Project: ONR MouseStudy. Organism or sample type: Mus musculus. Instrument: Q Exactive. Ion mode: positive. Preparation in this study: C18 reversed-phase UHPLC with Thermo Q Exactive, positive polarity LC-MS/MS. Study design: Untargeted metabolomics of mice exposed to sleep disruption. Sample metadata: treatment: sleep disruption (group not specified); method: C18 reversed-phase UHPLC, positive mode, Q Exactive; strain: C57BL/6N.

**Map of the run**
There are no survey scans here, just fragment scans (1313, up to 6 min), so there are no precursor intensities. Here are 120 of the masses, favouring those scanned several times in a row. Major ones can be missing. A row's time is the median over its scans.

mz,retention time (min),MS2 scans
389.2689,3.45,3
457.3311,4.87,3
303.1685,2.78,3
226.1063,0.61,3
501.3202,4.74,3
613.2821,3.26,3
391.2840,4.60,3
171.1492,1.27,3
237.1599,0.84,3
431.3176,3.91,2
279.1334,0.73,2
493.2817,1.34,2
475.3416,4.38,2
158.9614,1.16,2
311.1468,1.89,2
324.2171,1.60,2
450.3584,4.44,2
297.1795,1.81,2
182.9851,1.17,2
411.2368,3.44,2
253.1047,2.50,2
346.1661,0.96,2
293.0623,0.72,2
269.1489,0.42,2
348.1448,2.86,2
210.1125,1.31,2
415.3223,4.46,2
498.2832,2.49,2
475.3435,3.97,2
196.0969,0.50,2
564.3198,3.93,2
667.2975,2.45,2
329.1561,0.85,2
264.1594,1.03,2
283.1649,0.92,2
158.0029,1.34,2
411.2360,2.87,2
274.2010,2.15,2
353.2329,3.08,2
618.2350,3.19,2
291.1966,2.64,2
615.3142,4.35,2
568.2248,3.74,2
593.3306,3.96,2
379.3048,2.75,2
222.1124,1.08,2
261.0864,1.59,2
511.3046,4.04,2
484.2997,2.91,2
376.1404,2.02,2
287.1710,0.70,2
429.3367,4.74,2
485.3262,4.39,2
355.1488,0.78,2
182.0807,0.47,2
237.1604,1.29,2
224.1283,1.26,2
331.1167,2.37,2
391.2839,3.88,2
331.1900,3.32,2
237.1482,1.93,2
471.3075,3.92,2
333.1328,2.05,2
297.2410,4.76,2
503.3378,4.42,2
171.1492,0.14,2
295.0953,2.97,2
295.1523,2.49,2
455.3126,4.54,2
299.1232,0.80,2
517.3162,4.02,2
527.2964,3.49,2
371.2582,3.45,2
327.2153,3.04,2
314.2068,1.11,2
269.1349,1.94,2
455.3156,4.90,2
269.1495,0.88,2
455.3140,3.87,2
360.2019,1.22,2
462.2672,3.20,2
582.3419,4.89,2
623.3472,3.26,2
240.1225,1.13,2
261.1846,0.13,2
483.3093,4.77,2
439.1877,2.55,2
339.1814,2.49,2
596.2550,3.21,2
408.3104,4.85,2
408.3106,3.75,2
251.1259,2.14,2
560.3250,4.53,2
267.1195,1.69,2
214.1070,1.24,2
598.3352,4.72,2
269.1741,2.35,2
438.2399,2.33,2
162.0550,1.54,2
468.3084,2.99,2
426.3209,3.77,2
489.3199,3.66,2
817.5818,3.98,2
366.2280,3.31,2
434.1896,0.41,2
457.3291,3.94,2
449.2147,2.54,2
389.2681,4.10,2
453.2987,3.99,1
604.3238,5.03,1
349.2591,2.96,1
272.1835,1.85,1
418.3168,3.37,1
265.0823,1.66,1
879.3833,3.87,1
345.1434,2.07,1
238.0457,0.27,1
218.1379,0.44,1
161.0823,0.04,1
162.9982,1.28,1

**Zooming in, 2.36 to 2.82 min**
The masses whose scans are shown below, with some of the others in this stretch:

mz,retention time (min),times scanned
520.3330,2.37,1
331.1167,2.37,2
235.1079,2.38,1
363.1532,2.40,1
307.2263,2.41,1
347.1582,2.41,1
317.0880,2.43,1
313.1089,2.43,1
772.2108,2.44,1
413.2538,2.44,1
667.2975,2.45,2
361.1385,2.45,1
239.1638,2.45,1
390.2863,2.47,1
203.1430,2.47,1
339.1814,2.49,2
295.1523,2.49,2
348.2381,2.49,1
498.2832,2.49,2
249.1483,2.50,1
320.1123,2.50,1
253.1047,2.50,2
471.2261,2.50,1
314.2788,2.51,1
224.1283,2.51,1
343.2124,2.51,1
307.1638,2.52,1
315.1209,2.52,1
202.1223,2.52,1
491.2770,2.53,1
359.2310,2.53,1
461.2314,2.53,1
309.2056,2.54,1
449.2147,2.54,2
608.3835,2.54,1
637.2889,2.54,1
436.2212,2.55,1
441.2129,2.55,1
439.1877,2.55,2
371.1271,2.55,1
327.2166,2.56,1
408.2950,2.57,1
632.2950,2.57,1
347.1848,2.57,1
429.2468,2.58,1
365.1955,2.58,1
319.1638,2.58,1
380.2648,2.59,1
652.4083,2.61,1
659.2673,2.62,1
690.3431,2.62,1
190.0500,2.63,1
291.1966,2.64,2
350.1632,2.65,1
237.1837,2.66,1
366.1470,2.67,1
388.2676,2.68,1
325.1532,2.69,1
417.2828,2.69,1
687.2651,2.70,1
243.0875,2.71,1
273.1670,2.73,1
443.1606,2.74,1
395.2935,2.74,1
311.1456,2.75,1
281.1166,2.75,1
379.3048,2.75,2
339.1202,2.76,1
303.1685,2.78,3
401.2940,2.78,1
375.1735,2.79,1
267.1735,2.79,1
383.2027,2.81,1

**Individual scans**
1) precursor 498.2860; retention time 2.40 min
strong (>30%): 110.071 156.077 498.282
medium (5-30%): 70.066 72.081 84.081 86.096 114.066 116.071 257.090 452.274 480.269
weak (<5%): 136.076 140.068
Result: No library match. Formula: undetermined. Small ions: 156.077 C6H10N3O2+, 116.071 C5H10NO2+, 86.096 C5H12N+, 84.081 C5H10N+, 72.081 C4H10N+, 70.066 C4H8N+. Often a marker: 86.096 (leucine or isoleucine immonium), 84.081 (lysine or pipecolate immonium), 70.066 (proline immonium); isomers are possible.

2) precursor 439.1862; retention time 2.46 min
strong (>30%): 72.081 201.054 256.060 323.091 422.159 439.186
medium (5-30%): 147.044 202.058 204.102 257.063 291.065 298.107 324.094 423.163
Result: Likely formula C24H26N2O6 ([M+H]+, ion C24H27N2O6+).
Assigned peaks:
72.081 C4H10N+
147.044 C9H7O2+
201.054 C12H9O3+
204.102 C12H14NO2+
256.060 C14H10NO4+
291.065 C18H11O4+
298.107 C17H16NO4+
323.091 C19H15O5+
422.159 C24H24NO6+ (NH3 lost)
439.186 C24H27N2O6+ (precursor)

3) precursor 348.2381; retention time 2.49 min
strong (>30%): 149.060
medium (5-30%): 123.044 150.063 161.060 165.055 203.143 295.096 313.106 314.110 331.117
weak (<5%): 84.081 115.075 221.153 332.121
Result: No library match. Ranked ion formulas (unconfirmed): C17H34NO6+ 0.08.

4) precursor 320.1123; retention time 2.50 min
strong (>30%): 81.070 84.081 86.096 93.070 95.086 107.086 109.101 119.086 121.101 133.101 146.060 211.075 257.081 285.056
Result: Ion formula probably C16H18NO6+.
Assigned peaks:
81.070 C6H9+
84.081 C5H10N+
86.096 C5H12N+
93.070 C7H9+
95.086 C7H11+
107.086 C8H11+
109.101 C8H13+
119.086 C9H11+
146.060 C9H8NO+
211.075 C14H11O2+
257.081 C15H13O4+ (CH5NO2 lost)

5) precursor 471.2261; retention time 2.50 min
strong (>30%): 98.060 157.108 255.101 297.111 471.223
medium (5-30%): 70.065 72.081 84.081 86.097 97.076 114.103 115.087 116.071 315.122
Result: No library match. Ranked ion formulas (unconfirmed): C21H35N4O6S+ 0.23. Small ions: 116.071 C5H10NO2+, 115.087 C5H11N2O+, 97.076 C5H9N2+, 86.097 C5H12N+, 84.081 C5H10N+, 72.081 C4H10N+, 70.065 C4H8N+. Often a marker: 86.097 (leucine or isoleucine immonium), 84.081 (lysine or pipecolate immonium), 70.065 (proline immonium); isomers are possible.

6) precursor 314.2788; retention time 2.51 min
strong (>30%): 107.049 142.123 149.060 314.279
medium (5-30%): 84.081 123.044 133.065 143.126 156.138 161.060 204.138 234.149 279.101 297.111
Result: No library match. Formula: undetermined. Small ions: 156.138 C9H18NO+, 84.081 C5H10N+.

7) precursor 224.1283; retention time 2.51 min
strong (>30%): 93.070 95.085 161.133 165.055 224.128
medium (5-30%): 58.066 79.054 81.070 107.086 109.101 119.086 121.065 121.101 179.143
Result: Ion formula probably C12H18NO3+.
Assigned peaks:
58.066 C3H8N+
79.054 C6H7+
81.070 C6H9+
93.070 C7H9+
95.085 C7H11+
107.086 C8H11+
109.101 C8H13+
119.086 C9H11+
121.065 C8H9O+
165.055 C9H9O3+ (C3H9N lost)
224.128 C12H18NO3+ (precursor)

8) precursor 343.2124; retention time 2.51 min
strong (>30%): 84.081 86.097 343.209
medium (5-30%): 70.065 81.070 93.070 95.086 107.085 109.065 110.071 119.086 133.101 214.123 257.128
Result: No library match. Ranked ion formulas (unconfirmed): C19H27N4O2+ 0.45. Small ions: 119.086 C9H11+, 107.085 C8H11+, 95.086 C7H11+, 93.070 C7H9+, 86.097 C5H12N+, 84.081 C5H10N+, 81.070 C6H9+, 70.065 C4H8N+. Often a marker: 86.097 (leucine or isoleucine immonium), 84.081 (lysine or pipecolate immonium), 70.065 (proline immonium); isomers are possible.

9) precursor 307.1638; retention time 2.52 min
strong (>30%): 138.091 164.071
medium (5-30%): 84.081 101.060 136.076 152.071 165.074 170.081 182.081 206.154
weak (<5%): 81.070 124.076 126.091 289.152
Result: Composition C16H23N2O4+; not identified further.
Assigned peaks:
84.081 C5H10N+
101.060 C5H9O2+
126.091 C7H12NO+
136.076 C8H10NO+
138.091 C8H12NO+
152.071 C8H10NO2+
164.071 C9H10NO2+
170.081 C8H12NO3+
182.081 C9H12NO3+
206.154 C13H20NO+

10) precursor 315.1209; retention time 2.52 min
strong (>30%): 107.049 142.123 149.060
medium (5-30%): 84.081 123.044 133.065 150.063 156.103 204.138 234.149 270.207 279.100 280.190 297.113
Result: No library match. Formula: undetermined. Precursor loses 2 H2O to 279.100. Small ions: 156.103 C8H14NO2+, 84.081 C5H10N+. Often a marker: 84.081 (lysine or pipecolate immonium); isomers are possible.

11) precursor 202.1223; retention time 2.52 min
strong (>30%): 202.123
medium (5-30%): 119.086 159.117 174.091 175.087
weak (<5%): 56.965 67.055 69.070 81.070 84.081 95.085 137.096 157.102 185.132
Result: Ion formula probably C13H16NO+.
Assigned peaks:
67.055 C5H7+
69.070 C5H9+
81.070 C6H9+
84.081 C5H10N+
95.085 C7H11+
119.086 C9H11+ (C4H5NO lost)
137.096 C9H13O+ (C4H3N lost)
157.102 C12H13+ (CH3NO lost)
159.117 C12H15+ (HNCO lost)
174.091 C11H12NO+ (C2H4 lost)
202.123 C13H16NO+ (precursor)

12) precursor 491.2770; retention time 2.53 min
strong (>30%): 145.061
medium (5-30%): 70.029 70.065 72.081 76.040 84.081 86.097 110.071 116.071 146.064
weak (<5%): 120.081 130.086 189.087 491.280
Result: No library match. Formula: undetermined. Small ions: 145.061 C5H9N2O3+, 116.071 C5H10NO2+, 86.097 C5H12N+, 84.081 C5H10N+, 76.040 C2H6NO2+, 72.081 C4H10N+, 70.065 C4H8N+, 70.029 C3H4NO+.

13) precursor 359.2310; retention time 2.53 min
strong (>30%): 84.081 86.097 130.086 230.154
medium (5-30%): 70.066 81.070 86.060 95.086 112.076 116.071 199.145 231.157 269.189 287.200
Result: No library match. Ranked ion formulas (unconfirmed): C21H31N2O3+ 0.14. Small ions: 116.071 C5H10NO2+, 112.076 C6H10NO+, 95.086 C7H11+, 86.097 C5H12N+, 86.060 C4H8NO+, 84.081 C5H10N+, 81.070 C6H9+, 70.066 C4H8N+. Often a marker: 86.097 (leucine or isoleucine immonium), 84.081 (lysine or pipecolate immonium); isomers are possible.

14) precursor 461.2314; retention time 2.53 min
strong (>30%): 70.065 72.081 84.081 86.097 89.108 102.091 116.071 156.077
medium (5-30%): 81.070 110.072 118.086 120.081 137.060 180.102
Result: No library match. Formula: undetermined. Small ions: 120.081 C8H10N+, 118.086 C5H12NO2+, 116.071 C5H10NO2+, 89.108 C4H13N2+, 86.097 C5H12N+, 84.081 C5H10N+, 81.070 C6H9+, 72.081 C4H10N+, 70.065 C4H8N+. Often a marker: 120.081 (phenylalanine immonium), 86.097 (leucine or isoleucine immonium), 84.081 (lysine or pipecolate immonium); isomers are possible.

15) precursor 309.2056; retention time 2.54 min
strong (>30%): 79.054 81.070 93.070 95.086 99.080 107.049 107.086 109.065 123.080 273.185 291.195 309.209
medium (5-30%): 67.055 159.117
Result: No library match. Formula: undetermined. Precursor loses H2O to 291.195, 2 H2O to 273.185. Small ions: 159.117 C12H15+, 107.086 C8H11+, 95.086 C7H11+, 93.070 C7H9+, 81.070 C6H9+, 79.054 C6H7+, 67.055 C5H7+.

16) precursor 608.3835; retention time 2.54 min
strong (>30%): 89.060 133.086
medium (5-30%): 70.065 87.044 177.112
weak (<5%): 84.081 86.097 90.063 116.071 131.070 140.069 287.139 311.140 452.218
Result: Composition C26H58NO14+; not identified further.
Assigned peaks:
87.044 C4H7O2+
89.060 C4H9O2+
177.112 C8H17O4+

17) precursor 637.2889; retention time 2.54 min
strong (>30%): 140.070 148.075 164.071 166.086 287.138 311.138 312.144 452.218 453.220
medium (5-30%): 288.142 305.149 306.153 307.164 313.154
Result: Ion formula probably C33H41N4O9+.
Assigned peaks:
140.070 C7H10NO2+
148.075 C9H10NO+
164.071 C9H10NO2+
166.086 C9H12NO2+
287.138 C16H19N2O3+
305.149 C16H21N2O4+
307.164 C16H23N2O4+
311.138 C18H19N2O3+
313.154 C18H21N2O3+
452.218 C25H30N3O5+

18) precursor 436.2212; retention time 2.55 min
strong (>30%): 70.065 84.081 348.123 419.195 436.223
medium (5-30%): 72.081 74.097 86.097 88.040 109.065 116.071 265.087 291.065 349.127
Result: Ion formula probably C25H30N3O4+.
Chance of each structure for C25H29N3O4 [M+H]+:
Cadabicine, O=C1C=Cc2ccc(O)c(c2)Oc2ccc(cc2)C=CC(=O)NCCCNCCCCN1 11%
none of these 89%
Assigned peaks:
70.065 C4H8N+
72.081 C4H10N+
74.097 C4H12N+
84.081 C5H10N+
86.097 C5H12N+
88.040 C3H6NO2+
109.065 C7H9O+
116.071 C5H10NO2+
265.087 C17H13O3+
291.065 C18H11O4+
348.123 C21H18NO4+ (C4H12N2 lost)
419.195 C25H27N2O4+ (NH3 lost)
436.223 C25H30N3O4+ (precursor)

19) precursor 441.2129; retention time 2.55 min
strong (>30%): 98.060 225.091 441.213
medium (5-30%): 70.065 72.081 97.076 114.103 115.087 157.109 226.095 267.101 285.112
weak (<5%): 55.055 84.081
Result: Likely formula C23H28N4O5 ([M+H]+, ion C23H29N4O5+).
Chance of each structure for C23H28N4O5 [M+H]+:
N=C(N)NCCCCNC(=O)C1c2cc(CCC(=O)O)ccc2OC1c1ccc(O)cc1 (in silico) 13%
N=C(N)NCCCCNC(=O)C1C(c2ccc(O)cc2)C(C(=O)O)C1c1ccc(O)cc1 (in silico) 3%
none of these 84%
Assigned peaks:
55.055 C4H7+
70.065 C4H8N+
72.081 C4H10N+
84.081 C5H10N+
97.076 C5H9N2+
98.060 C5H8NO+
114.103 C5H12N3+
115.087 C5H11N2O+
157.109 C6H13N4O+
225.091 C15H13O2+
267.101 C17H15O3+
285.112 C17H17O4+
441.213 C23H29N4O5+ (precursor)

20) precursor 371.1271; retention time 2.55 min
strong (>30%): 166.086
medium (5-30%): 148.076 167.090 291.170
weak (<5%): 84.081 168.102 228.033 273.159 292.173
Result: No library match. Ranked ion formulas (unconfirmed): C16H23N2O6S+ 0.38.

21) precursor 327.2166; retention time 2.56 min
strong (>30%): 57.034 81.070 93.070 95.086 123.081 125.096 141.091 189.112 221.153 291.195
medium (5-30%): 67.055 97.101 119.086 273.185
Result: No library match. Formula: undetermined. Precursor loses 2 H2O to 291.195, 3 H2O to 273.185. Small ions: 119.086 C9H11+, 97.101 C7H13+, 95.086 C7H11+, 93.070 C7H9+, 81.070 C6H9+, 67.055 C5H7+, 57.034 C3H5O+.

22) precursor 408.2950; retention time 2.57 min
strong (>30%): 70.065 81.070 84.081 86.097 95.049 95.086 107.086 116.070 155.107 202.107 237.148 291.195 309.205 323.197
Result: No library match. Ranked ion formulas (unconfirmed): C20H42NO7+ 0.55. If C20H42NO7+: fragments: 309.205 C18H29O4+, 291.195 C18H27O3+, 202.107 C9H16NO4+, 155.107 C9H15O2+, 107.086 C8H11+, 95.086 C7H11+, 95.049 C6H7O+, 81.070 C6H9+.

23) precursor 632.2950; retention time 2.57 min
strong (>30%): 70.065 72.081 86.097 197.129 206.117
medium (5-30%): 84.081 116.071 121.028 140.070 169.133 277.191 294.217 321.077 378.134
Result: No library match. Ranked ion formulas (unconfirmed): C35H42N3O8+ 0.10. Small ions: 116.071 C5H10NO2+, 86.097 C5H12N+, 84.081 C5H10N+, 72.081 C4H10N+, 70.065 C4H8N+. Often a marker: 86.097 (leucine or isoleucine immonium), 84.081 (lysine or pipecolate immonium), 70.065 (proline immonium); isomers are possible.

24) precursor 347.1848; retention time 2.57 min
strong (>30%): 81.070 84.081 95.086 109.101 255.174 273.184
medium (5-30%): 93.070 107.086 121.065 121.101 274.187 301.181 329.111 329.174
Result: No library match. Formula: undetermined. Precursor loses H2O to 329.174, C2H2O3 to 273.184. Small ions: 121.065 C8H9O+, 109.101 C8H13+, 107.086 C8H11+, 95.086 C7H11+, 93.070 C7H9+, 84.081 C5H10N+, 81.070 C6H9+. Often a marker: 84.081 (lysine or pipecolate immonium); isomers are possible.

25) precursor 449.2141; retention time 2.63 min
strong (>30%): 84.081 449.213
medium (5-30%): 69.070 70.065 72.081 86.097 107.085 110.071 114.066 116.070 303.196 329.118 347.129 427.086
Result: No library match. Formula: undetermined. Small ions: 116.070 C5H10NO2+, 114.066 C4H8N3O+, 110.071 C5H8N3+, 107.085 C8H11+, 86.097 C5H12N+, 84.081 C5H10N+, 72.081 C4H10N+, 70.065 C4H8N+, 69.070 C5H9+. Often a marker: 110.071 (histidine immonium), 86.097 (leucine or isoleucine immonium), 84.081 (lysine or pipecolate immonium); isomers are possible.

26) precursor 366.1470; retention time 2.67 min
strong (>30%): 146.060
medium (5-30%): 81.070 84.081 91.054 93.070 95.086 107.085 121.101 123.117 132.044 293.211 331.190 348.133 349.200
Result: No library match. Ranked ion formulas (unconfirmed): C17H24N3O4S+ 0.09. Small ions: 123.117 C9H15+, 107.085 C8H11+, 95.086 C7H11+, 93.070 C7H9+, 91.054 C7H7+, 84.081 C5H10N+, 81.070 C6H9+. Often a marker: 84.081 (lysine or pipecolate immonium); isomers are possible.

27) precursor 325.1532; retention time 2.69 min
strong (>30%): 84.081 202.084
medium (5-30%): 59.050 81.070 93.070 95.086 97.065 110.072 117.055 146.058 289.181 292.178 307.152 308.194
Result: Composition C17H22N2NaO3+; not identified further. Another ion of the same compound would help confirm this.
Assigned peaks:
59.050 C3H7O+
81.070 C6H9+
84.081 C5H10N+
93.070 C7H9+
95.086 C7H11+
97.065 C6H9O+
117.055 C5H9O3+
146.058 C7H9NNaO+
202.084 C10H13NNaO2+

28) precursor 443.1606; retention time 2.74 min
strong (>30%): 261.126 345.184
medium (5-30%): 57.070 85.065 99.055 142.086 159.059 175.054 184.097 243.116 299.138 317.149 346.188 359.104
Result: Likely formula C16H31N2O8PS ([M+H]+, ion C16H32N2O8PS+).
Assigned peaks:
57.070 C4H9+
85.065 C5H9O+
99.055 C4H7N2O+
142.086 C7H12NO2+
159.059 C6H11N2OS+
184.097 C9H14NO3+
243.116 C11H19N2O2S+
299.138 C10H24N2O6P+
345.184 C16H29N2O4S+ (H3PO4 lost)
359.104 C11H24N2O7PS+ (C5H8O lost)

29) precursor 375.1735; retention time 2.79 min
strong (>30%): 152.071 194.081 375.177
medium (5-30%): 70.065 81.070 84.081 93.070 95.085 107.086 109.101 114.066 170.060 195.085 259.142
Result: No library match. Formula: undetermined. Small ions: 109.101 C8H13+, 107.086 C8H11+, 95.085 C7H11+, 93.070 C7H9+, 84.081 C5H10N+, 81.070 C6H9+, 70.065 C4H8N+.

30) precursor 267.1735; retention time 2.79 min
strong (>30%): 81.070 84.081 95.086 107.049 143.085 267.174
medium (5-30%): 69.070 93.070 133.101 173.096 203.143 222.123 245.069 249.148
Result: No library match. Formula: undetermined. Small ions: 143.085 C11H11+, 107.049 C7H7O+, 95.086 C7H11+, 93.070 C7H9+, 81.070 C6H9+, 69.070 C5H9+.

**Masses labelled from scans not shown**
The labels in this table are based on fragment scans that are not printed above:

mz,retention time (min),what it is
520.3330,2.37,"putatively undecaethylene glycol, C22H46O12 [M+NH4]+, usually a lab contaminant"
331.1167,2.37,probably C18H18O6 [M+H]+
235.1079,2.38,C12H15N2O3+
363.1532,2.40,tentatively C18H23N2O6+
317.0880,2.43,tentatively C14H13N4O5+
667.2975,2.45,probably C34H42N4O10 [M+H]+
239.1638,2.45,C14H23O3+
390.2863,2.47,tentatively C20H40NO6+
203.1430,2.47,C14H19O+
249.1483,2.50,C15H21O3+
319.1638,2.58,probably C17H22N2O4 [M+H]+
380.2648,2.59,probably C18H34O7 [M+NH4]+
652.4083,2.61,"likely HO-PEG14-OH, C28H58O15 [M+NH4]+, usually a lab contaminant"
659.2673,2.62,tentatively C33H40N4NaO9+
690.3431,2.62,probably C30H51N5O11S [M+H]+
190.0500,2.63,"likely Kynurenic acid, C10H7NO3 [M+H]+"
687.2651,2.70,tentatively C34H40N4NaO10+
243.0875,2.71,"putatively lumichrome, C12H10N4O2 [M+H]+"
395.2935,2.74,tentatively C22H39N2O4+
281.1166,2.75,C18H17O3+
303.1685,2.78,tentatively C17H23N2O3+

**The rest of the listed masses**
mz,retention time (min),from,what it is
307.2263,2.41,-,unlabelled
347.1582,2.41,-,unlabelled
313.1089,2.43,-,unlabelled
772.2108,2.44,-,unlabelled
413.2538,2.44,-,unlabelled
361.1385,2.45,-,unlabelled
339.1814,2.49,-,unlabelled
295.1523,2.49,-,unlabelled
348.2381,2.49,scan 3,unlabelled
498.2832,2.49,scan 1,unlabelled
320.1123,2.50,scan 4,tentatively C16H18NO6+
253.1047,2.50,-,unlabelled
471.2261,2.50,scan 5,unlabelled
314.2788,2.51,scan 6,unlabelled
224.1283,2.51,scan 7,tentatively C12H18NO3+
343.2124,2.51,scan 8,unlabelled
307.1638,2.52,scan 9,C16H23N2O4+
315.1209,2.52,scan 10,unlabelled
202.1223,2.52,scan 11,tentatively C13H16NO+
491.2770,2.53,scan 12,unlabelled
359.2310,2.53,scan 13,unlabelled
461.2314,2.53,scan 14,unlabelled
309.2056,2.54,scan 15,unlabelled
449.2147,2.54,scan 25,unlabelled
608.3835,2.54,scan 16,C26H58NO14+
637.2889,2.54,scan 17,tentatively C33H41N4O9+
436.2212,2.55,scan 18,tentatively C25H30N3O4+
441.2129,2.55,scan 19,probably C23H28N4O5 [M+H]+
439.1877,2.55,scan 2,probably C24H26N2O6 [M+H]+
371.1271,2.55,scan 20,unlabelled
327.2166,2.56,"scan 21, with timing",probably [M+H-2H2O]+ of the molecule that gives 380.2648 (C18H34O7)
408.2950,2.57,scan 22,unlabelled
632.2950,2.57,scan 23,unlabelled
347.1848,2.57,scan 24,unlabelled
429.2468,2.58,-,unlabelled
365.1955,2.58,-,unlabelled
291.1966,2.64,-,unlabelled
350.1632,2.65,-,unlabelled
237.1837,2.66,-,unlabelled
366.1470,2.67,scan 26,unlabelled
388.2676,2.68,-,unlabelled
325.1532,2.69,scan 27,probably C17H22N2NaO3+
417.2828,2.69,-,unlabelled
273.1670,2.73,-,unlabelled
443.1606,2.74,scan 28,probably C16H31N2O8PS [M+H]+
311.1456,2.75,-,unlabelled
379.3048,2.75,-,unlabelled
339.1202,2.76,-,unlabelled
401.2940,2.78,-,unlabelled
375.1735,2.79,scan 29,unlabelled
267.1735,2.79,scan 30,unlabelled
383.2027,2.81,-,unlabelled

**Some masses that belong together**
- At 2.59 min, 2 masses probably come from one molecule, C18H34O7: 380.2648 [M+NH4]+ and 327.2166 [M+H-2H2O]+.